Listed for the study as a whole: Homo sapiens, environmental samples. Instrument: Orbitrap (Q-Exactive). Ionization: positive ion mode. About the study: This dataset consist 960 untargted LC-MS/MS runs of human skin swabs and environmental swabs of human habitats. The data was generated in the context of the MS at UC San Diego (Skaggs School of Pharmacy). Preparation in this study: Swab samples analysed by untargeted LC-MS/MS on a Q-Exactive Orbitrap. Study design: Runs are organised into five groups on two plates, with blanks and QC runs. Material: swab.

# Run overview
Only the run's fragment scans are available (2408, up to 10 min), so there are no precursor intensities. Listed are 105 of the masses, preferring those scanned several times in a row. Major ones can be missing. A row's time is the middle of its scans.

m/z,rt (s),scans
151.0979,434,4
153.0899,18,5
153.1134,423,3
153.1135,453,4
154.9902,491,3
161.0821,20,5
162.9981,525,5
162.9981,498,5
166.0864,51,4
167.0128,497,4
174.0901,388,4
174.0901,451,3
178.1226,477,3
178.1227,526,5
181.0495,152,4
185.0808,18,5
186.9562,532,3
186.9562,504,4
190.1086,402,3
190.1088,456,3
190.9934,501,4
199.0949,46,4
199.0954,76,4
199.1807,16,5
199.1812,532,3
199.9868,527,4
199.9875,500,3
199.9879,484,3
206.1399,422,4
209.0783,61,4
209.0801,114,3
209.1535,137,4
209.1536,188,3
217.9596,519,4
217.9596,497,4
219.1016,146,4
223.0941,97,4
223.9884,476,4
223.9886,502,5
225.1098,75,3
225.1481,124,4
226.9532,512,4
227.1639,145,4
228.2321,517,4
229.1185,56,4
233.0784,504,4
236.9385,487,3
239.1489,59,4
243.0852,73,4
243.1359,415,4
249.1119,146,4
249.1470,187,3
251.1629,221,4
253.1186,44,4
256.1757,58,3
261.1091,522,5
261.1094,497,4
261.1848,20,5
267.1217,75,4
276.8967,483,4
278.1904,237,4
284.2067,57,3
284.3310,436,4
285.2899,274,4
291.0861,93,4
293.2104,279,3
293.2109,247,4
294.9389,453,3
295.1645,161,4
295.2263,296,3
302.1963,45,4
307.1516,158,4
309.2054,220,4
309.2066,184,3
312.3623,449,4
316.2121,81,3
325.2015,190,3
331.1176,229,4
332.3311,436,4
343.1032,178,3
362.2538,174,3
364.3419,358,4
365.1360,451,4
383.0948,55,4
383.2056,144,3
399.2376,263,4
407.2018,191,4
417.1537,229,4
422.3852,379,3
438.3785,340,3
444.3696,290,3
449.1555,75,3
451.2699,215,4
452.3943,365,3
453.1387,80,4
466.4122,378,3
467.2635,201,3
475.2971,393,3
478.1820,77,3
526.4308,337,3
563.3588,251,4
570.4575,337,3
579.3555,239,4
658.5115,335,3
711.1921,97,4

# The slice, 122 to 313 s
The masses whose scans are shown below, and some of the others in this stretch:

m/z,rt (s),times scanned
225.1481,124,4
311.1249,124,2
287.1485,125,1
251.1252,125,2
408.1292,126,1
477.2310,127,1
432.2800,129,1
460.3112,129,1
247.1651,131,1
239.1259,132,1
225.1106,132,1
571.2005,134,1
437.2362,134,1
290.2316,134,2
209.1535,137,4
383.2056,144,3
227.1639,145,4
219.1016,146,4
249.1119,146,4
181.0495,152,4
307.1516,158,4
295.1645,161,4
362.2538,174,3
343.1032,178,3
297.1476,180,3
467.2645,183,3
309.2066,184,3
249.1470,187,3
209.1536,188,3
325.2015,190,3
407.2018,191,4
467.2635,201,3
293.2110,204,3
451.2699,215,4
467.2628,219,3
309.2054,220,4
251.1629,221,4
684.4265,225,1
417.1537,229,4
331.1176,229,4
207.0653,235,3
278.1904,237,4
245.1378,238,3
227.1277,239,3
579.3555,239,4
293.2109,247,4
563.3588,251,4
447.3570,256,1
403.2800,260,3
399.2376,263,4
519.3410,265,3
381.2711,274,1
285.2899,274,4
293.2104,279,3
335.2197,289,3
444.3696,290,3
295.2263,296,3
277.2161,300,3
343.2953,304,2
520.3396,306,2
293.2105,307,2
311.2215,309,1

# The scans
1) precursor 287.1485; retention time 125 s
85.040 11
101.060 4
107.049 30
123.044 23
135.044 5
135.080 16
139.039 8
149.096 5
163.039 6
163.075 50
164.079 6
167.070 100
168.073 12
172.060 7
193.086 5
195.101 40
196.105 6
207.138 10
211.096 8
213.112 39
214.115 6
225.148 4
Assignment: Likely formula C14H22O6 ([M+H]+, ion C14H23O6+).
Peaks: 101.060: C5H9O2+ loss of C9H14O4; 107.049: C7H7O+ loss of C7H16O5; 123.044: C7H7O2+ loss of C7H16O4; 135.044: C8H7O2+; 135.080: C9H11O+ loss of C5H12O5; 139.039: C7H7O3+ loss of C7H16O3; 149.096: C10H13O+ loss of C4H10O5; 167.070: C9H11O3+ loss of C5H12O3; 193.086: C11H13O3+; 195.101: C11H15O3+ loss of C3H8O3; 207.138: C13H19O2+ loss of CH4O4; 211.096: C11H15O4+ loss of C3H8O2; 213.112: C11H17O4+ loss of C3H6O2; 225.148: C13H21O3+ loss of CH2O3
Candidates for C14H22O6 [M+H]+, with the chance of each: COc1cc(CCCO)cc(OC)c1OC(CO)CO 14%; not listed 86%

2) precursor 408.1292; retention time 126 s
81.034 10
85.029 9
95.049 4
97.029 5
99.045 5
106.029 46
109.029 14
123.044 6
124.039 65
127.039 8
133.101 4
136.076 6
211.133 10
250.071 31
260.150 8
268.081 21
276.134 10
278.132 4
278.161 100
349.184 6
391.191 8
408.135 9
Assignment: Likely formula C19H21NO9 ([M+H]+, ion C19H22NO9+). Likely class: Organooxygen compounds.
Peaks: 81.034: C5H5O+; 85.029: C4H5O2+; 95.049: C6H7O+; 97.029: C5H5O2+; 99.045: C5H7O2+; 106.029: C6H4NO+; 109.029: C6H5O2+; 123.044: C7H7O2+; 124.039: C6H6NO2+; 127.039: C6H7O3+; 133.101: C10H13+; 136.076: C8H10NO+; 250.071: C12H12NO5+ loss of C7H10O4; 268.081: C12H14NO6+ loss of C7H8O3
Candidates for C19H21NO9 [M+H]+, with the chance of each: COc1cc(O)ccc1OC1OC(COC(=O)c2cccnc2)C(O)C(O)C1O (in silico) 7%; COc1cc(OC2OC(COC(=O)c3cccnc3)C(O)C(O)C2O)ccc1O (in silico) 3%; not listed 90%

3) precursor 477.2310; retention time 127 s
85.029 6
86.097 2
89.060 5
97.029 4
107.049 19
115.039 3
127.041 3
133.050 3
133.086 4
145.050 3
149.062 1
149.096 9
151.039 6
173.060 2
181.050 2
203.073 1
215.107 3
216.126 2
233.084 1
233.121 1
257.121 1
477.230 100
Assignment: Low-mass fragments fit 133.086 C6H13O3+, 115.039 C5H7O3+, 107.049 C7H7O+, 97.029 C5H5O2+, 89.060 C4H9O2+, 86.097 C5H12N+, 85.029 C4H5O2+. Commonly read as 133.086 (polyethylene glycol unit), 89.060 (polyethylene glycol unit), though other structures fit. No confident formula. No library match.

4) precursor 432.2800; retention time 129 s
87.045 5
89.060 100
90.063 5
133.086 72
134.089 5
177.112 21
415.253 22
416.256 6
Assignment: Likely Nonaethylene glycol, OCCOCCOCCOCCOCCOCCOCCOCCOCCO (C18H38O10, [M+NH4]+). Likely class: Organooxygen compounds.
Peaks: 87.045: C4H7O2+; 89.060: C4H9O2+; 133.086: C6H13O3+; 177.112: C8H17O4+; 415.253: C18H39O10+ loss of NH3
Candidates for C18H38O10 [M+NH4]+, with the chance of each: Nonaethylene glycol, OCCOCCOCCOCCOCCOCCOCCOCCOCCO 88%; not listed 12%

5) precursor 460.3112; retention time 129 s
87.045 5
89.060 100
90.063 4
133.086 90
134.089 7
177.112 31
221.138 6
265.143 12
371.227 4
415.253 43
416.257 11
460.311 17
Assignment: [M+NH4]+ of C20H42O10; best candidate, uncertain: PEG-10EO, CCOCCOCCOCCOCCOCCOCCOCCOCCOCCO. Likely class: Organooxygen compounds.
Peaks: 87.045: C4H7O2+; 89.060: C4H9O2+; 133.086: C6H13O3+; 177.112: C8H17O4+; 221.138: C10H21O5+; 371.227: C16H35O9+ loss of C4H11NO; 415.253: C18H39O10+ loss of C2H7N; 460.311: C20H46NO10+ (precursor)
Candidates for C20H42O10 [M+NH4]+, with the chance of each: PEG-10EO, CCOCCOCCOCCOCCOCCOCCOCCOCCOCCO 55%; not listed 45%

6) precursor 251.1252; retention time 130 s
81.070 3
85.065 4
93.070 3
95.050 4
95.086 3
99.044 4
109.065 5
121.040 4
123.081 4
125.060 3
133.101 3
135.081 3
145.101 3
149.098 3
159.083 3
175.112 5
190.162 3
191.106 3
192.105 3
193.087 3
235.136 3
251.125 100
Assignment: Likely formula C12H20O4 ([M+Na]+, ion C12H20NaO4+).
Peaks: 81.070: C6H9+ loss of C6H11NaO4; 85.065: C5H9O+ loss of C7H11NaO3; 93.070: C7H9+ loss of C5H11NaO4; 95.050: C6H7O+ loss of C6H13NaO3; 95.086: C7H11+ loss of C5H9NaO4; 99.044: C5H7O2+ loss of C7H13NaO2; 109.065: C7H9O+ loss of C5H11NaO3; 125.060: C7H9O2+ loss of C5H11NaO2; 133.101: C10H13+; 135.081: C9H11O+; 145.101: C11H13+; 175.112: C12H15O+; 191.106: C12H15O2+; 251.125: C12H20NaO4+ (precursor)

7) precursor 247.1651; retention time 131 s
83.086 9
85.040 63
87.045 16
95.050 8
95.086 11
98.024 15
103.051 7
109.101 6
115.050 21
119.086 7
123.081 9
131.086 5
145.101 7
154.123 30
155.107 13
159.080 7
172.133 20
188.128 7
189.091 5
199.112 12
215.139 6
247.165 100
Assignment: Neutral losses: C2H5NO2 to 172.133. Low-mass fragments fit 115.050 C4H7N2O2+, 109.101 C8H13+, 103.051 C3H7N2O2+, 95.086 C7H11+, 87.045 C4H7O2+, 85.040 C3H5N2O+, 83.086 C6H11+. Tentative formulas, best first: C11H23N2O4+ 0.45. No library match.

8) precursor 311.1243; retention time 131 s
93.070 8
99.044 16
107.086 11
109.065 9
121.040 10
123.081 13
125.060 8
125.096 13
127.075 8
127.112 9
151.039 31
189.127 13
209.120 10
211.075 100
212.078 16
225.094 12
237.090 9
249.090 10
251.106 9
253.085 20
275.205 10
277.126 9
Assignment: Low-mass fragments fit 127.112 C8H15O+, 127.075 C7H11O2+, 125.096 C8H13O+, 125.060 C7H9O2+, 109.065 C7H9O+, 107.086 C8H11+, 99.044 C5H7O2+, 93.070 C7H9+. No confident formula. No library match.

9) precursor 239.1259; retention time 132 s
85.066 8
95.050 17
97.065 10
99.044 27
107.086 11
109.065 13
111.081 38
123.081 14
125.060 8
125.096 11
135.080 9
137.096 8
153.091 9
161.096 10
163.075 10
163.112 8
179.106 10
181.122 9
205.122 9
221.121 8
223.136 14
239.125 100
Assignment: Tentative composition C11H20NaO4+. This ion alone may not settle the call.
Peaks: 95.050: C6H7O+; 97.065: C6H9O+ loss of C5H11NaO3; 99.044: C5H7O2+ loss of C6H13NaO2; 107.086: C8H11+; 109.065: C7H9O+; 111.081: C7H11O+ loss of C4H9NaO3; 125.060: C7H9O2+; 125.096: C8H13O+ loss of C3H7NaO3; 135.080: C9H11O+; 137.096: C9H13O+; 153.091: C9H13O2+; 161.096: C11H13O+; 163.112: C11H15O+; 179.106: C11H15O2+; 181.122: C11H17O2+; 239.125: C11H20NaO4+ (precursor)

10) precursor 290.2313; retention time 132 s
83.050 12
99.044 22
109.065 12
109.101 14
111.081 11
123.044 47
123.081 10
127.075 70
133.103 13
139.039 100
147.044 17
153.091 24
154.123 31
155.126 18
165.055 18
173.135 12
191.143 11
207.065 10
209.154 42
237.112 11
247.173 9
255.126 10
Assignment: Tentative composition C15H32NO4+. This scan alone may not settle the call.
Peaks: 83.050: C5H7O+; 99.044: C5H7O2+; 109.065: C7H9O+; 109.101: C8H13+; 111.081: C7H11O+; 123.044: C7H7O2+; 127.075: C7H11O2+; 153.091: C9H13O2+; 154.123: C9H16NO+; 191.143: C13H19O+; 209.154: C13H21O2+

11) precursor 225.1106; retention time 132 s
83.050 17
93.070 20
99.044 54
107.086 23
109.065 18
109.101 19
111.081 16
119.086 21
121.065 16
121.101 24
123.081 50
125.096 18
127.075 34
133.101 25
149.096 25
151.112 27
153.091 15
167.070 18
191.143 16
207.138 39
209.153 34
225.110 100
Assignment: Tentative composition C10H18NaO4+. The call may need more than this one scan.
Peaks: 83.050: C5H7O+ loss of C5H11NaO3; 93.070: C7H9+; 99.044: C5H7O2+ loss of C5H11NaO2; 107.086: C8H11+; 109.065: C7H9O+; 109.101: C8H13+ loss of C2H5NaO4; 111.081: C7H11O+ loss of C3H7NaO3; 119.086: C9H11+; 121.065: C8H9O+; 121.101: C9H13+; 125.096: C8H13O+ loss of C2H5NaO3; 127.075: C7H11O2+ loss of C3H7NaO2; 133.101: C10H13+; 149.096: C10H13O+; 151.112: C10H15O+; 153.091: C9H13O2+; 225.110: C10H18NaO4+ (precursor)

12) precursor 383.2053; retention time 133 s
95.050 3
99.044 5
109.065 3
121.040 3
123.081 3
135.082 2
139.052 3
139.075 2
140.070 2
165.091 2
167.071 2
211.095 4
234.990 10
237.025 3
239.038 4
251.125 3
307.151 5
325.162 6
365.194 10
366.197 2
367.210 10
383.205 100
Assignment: Neutral losses: H2O to 365.194. Low-mass fragments fit 167.071 C9H11O3+, 109.065 C7H9O+, 99.044 C5H7O2+, 95.050 C6H7O+. No confident formula. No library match.

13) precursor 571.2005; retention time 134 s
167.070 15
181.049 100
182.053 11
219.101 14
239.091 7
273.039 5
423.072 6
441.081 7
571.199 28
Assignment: Likely formula C26H34O14 ([M+H]+, ion C26H35O14+).
Peaks: 167.070: C9H11O3+; 181.049: C9H9O4+; 219.101: C13H15O3+; 239.091: C12H15O5+; 273.039: C14H9O6+; 571.199: C26H35O14+ (precursor)

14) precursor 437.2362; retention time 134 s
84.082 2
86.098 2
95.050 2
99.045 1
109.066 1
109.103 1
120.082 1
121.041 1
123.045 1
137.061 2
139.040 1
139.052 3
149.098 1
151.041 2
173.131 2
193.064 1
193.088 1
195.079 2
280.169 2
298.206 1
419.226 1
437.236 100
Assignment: Neutral losses: H2O to 419.226. Low-mass fragments fit 123.045 C7H7O2+. No confident formula. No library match.

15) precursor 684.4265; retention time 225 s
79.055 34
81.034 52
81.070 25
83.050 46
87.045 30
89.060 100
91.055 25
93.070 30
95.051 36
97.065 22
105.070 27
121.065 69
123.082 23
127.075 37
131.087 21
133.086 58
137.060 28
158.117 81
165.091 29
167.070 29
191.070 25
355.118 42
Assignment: Low-mass fragments fit 133.086 C6H13O3+, 127.075 C7H11O2+, 121.065 C8H9O+, 105.070 C8H9+, 97.065 C6H9O+, 93.070 C7H9+, 91.055 C7H7+, 89.060 C4H9O2+, 87.045 C4H7O2+, 83.050 C5H7O+, 81.070 C6H9+, 81.034 C5H5O+, 79.055 C6H7+. Commonly read as 133.086 (polyethylene glycol unit), 91.055 (benzyl or tropylium), 89.060 (polyethylene glycol unit), though other structures fit. No confident formula. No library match.

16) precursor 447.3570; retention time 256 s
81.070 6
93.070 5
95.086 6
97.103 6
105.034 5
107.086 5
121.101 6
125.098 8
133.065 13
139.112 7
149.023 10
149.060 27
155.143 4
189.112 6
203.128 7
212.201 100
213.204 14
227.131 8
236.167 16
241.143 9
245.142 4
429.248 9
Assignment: Low-mass fragments fit 121.101 C9H13+, 95.086 C7H11+, 81.070 C6H9+. Tentative formulas, best first: C27H47N2O3+ 0.17. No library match.

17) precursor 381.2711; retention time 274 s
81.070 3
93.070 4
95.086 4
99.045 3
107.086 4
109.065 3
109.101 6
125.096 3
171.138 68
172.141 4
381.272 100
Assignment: Tentative composition C19H38N2NaO4+. This ion alone may not settle the call.
Peaks: 81.070: C6H9+; 93.070: C7H9+; 95.086: C7H11+; 99.045: C5H7O2+; 107.086: C8H11+; 109.065: C7H9O+; 109.101: C8H13+; 125.096: C8H13O+; 171.138: C10H19O2+; 381.272: C19H38N2NaO4+ (precursor)

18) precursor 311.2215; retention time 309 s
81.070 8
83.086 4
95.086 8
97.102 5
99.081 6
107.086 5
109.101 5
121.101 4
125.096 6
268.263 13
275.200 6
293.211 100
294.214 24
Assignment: Composition C18H31O4+; not identified further.
Peaks: 81.070: C6H9+; 83.086: C6H11+; 95.086: C7H11+; 97.102: C7H13+; 99.081: C6H11O+; 107.086: C8H11+; 109.101: C8H13+; 121.101: C9H13+ loss of C9H18O4; 125.096: C8H13O+ loss of C10H18O3; 275.200: C18H27O2+ loss of 2 H2O; 293.211: C18H29O3+ loss of H2O

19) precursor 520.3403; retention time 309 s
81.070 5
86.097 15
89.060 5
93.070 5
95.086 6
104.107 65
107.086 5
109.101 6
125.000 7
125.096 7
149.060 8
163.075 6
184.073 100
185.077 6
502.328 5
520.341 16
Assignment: lysophosphatidylcholine; LPC 18:2; C26H50NO7P; [M+H]+. The chain is known only by its carbons and double bonds.
Peaks: 81.070: C6H9+; 86.097: C5H12N+; 93.070: C7H9+; 95.086: C7H11+; 104.107: C5H14NO+; 107.086: C8H11+; 109.101: C8H13+; 125.000: C2H6O4P+; 125.096: C8H13O+; 149.060: C9H9O2+; 163.075: C10H11O2+; 184.073: C5H15NO4P+; 502.328: C26H49NO6P+ loss of H2O; 520.341: C26H51NO7P+ (precursor)

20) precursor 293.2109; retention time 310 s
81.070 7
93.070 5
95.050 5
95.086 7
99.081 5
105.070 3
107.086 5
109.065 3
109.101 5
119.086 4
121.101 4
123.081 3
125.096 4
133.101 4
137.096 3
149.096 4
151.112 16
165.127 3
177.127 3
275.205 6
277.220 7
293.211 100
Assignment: Composition C18H29O3+; not identified further. Likely class: Fatty Acyls.
Peaks: 81.070: C6H9+; 93.070: C7H9+; 95.050: C6H7O+ loss of C12H22O2; 95.086: C7H11+ loss of C11H18O3; 99.081: C6H11O+ loss of C12H18O2; 105.070: C8H9+ loss of C10H20O3; 107.086: C8H11+ loss of C10H18O3; 109.065: C7H9O+ loss of C11H20O2; 109.101: C8H13+ loss of C10H16O3; 119.086: C9H11+ loss of C9H18O3; 121.101: C9H13+ loss of C9H16O3; 125.096: C8H13O+ loss of C10H16O2; 133.101: C10H13+ loss of C8H16O3; 137.096: C9H13O+ loss of C9H16O2; 149.096: C10H13O+ loss of C8H16O2; 151.112: C10H15O+ loss of C8H14O2; 165.127: C11H17O+ loss of C7H12O2; 177.127: C12H17O+ loss of C6H12O2; 293.211: C18H29O3+ (precursor)

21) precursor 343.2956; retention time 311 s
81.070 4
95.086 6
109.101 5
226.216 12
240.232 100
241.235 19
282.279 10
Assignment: Formula C19H38N2O3, ion [M+H]+. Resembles Lauramidopropyl betaine (CCCCCCCCCCCC(=O)NCCC[N+](C)(C)CC(=O)[O-]) but not peak for peak; possibly an isomer. Chain isomers are possible. Compound class: Organic acids and derivatives > Carboxylic acids and derivatives.
Peaks: 81.070: C6H9+; 95.086: C7H11+; 109.101: C8H13+; 240.232: C15H30NO+ loss of C4H9NO2

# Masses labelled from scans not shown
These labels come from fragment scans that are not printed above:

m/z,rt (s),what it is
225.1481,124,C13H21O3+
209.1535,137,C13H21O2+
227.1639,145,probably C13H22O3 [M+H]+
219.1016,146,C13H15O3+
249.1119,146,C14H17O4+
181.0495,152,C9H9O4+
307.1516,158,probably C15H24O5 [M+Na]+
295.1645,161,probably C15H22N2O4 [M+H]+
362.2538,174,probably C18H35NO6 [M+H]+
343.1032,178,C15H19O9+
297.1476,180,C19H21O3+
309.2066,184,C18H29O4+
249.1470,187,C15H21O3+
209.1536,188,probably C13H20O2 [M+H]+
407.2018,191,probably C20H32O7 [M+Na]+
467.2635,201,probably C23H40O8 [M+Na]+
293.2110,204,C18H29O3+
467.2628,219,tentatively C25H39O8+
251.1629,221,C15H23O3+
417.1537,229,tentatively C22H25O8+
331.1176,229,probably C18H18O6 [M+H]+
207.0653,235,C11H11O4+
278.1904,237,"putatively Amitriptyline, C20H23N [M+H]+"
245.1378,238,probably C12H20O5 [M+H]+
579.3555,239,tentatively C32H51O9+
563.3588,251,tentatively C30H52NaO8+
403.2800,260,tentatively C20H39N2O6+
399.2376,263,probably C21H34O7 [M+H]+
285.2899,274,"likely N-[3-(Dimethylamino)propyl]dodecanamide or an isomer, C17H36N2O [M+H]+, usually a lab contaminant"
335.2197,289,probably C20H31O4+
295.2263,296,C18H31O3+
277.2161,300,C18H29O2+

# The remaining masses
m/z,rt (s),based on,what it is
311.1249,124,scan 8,unknown
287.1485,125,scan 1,probably C14H22O6 [M+H]+
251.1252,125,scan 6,probably C12H20O4 [M+Na]+
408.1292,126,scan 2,probably C19H21NO9 [M+H]+
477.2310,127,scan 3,unknown
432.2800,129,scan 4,"likely Nonaethylene glycol, C18H38O10 [M+NH4]+, usually a lab contaminant"
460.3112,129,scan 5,"tentatively PEG-10EO, C20H42O10 [M+NH4]+, usually a lab contaminant"
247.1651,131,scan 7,unknown
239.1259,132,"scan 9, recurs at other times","tentatively C11H20NaO4+ (perhaps background, or a peak's tail)"
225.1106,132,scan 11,tentatively C10H18NaO4+
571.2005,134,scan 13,probably C26H34O14 [M+H]+
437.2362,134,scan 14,unknown
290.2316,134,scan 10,tentatively C15H32NO4+
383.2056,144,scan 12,unknown
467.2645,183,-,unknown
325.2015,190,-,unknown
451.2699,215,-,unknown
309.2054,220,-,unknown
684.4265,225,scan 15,unknown
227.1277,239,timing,probably [M+H-H2O]+ of the molecule that gives 245.1378 (C12H20O5)
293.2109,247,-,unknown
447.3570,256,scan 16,unknown
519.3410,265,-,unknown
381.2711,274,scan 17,tentatively C19H38N2NaO4+
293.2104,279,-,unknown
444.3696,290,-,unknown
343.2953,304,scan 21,"tentatively Lauramidopropyl betaine or an isomer, C19H38N2O3 [M+H]+, usually a lab contaminant"
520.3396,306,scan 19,"LPC 18:2, C26H50NO7P [M+H]+"
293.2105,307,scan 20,C18H29O3+
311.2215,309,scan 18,C18H31O4+

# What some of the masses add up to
- At 238 s, 2 masses probably come from one molecule, C12H20O5: 245.1378 [M+H]+ and 227.1277 [M+H-H2O]+.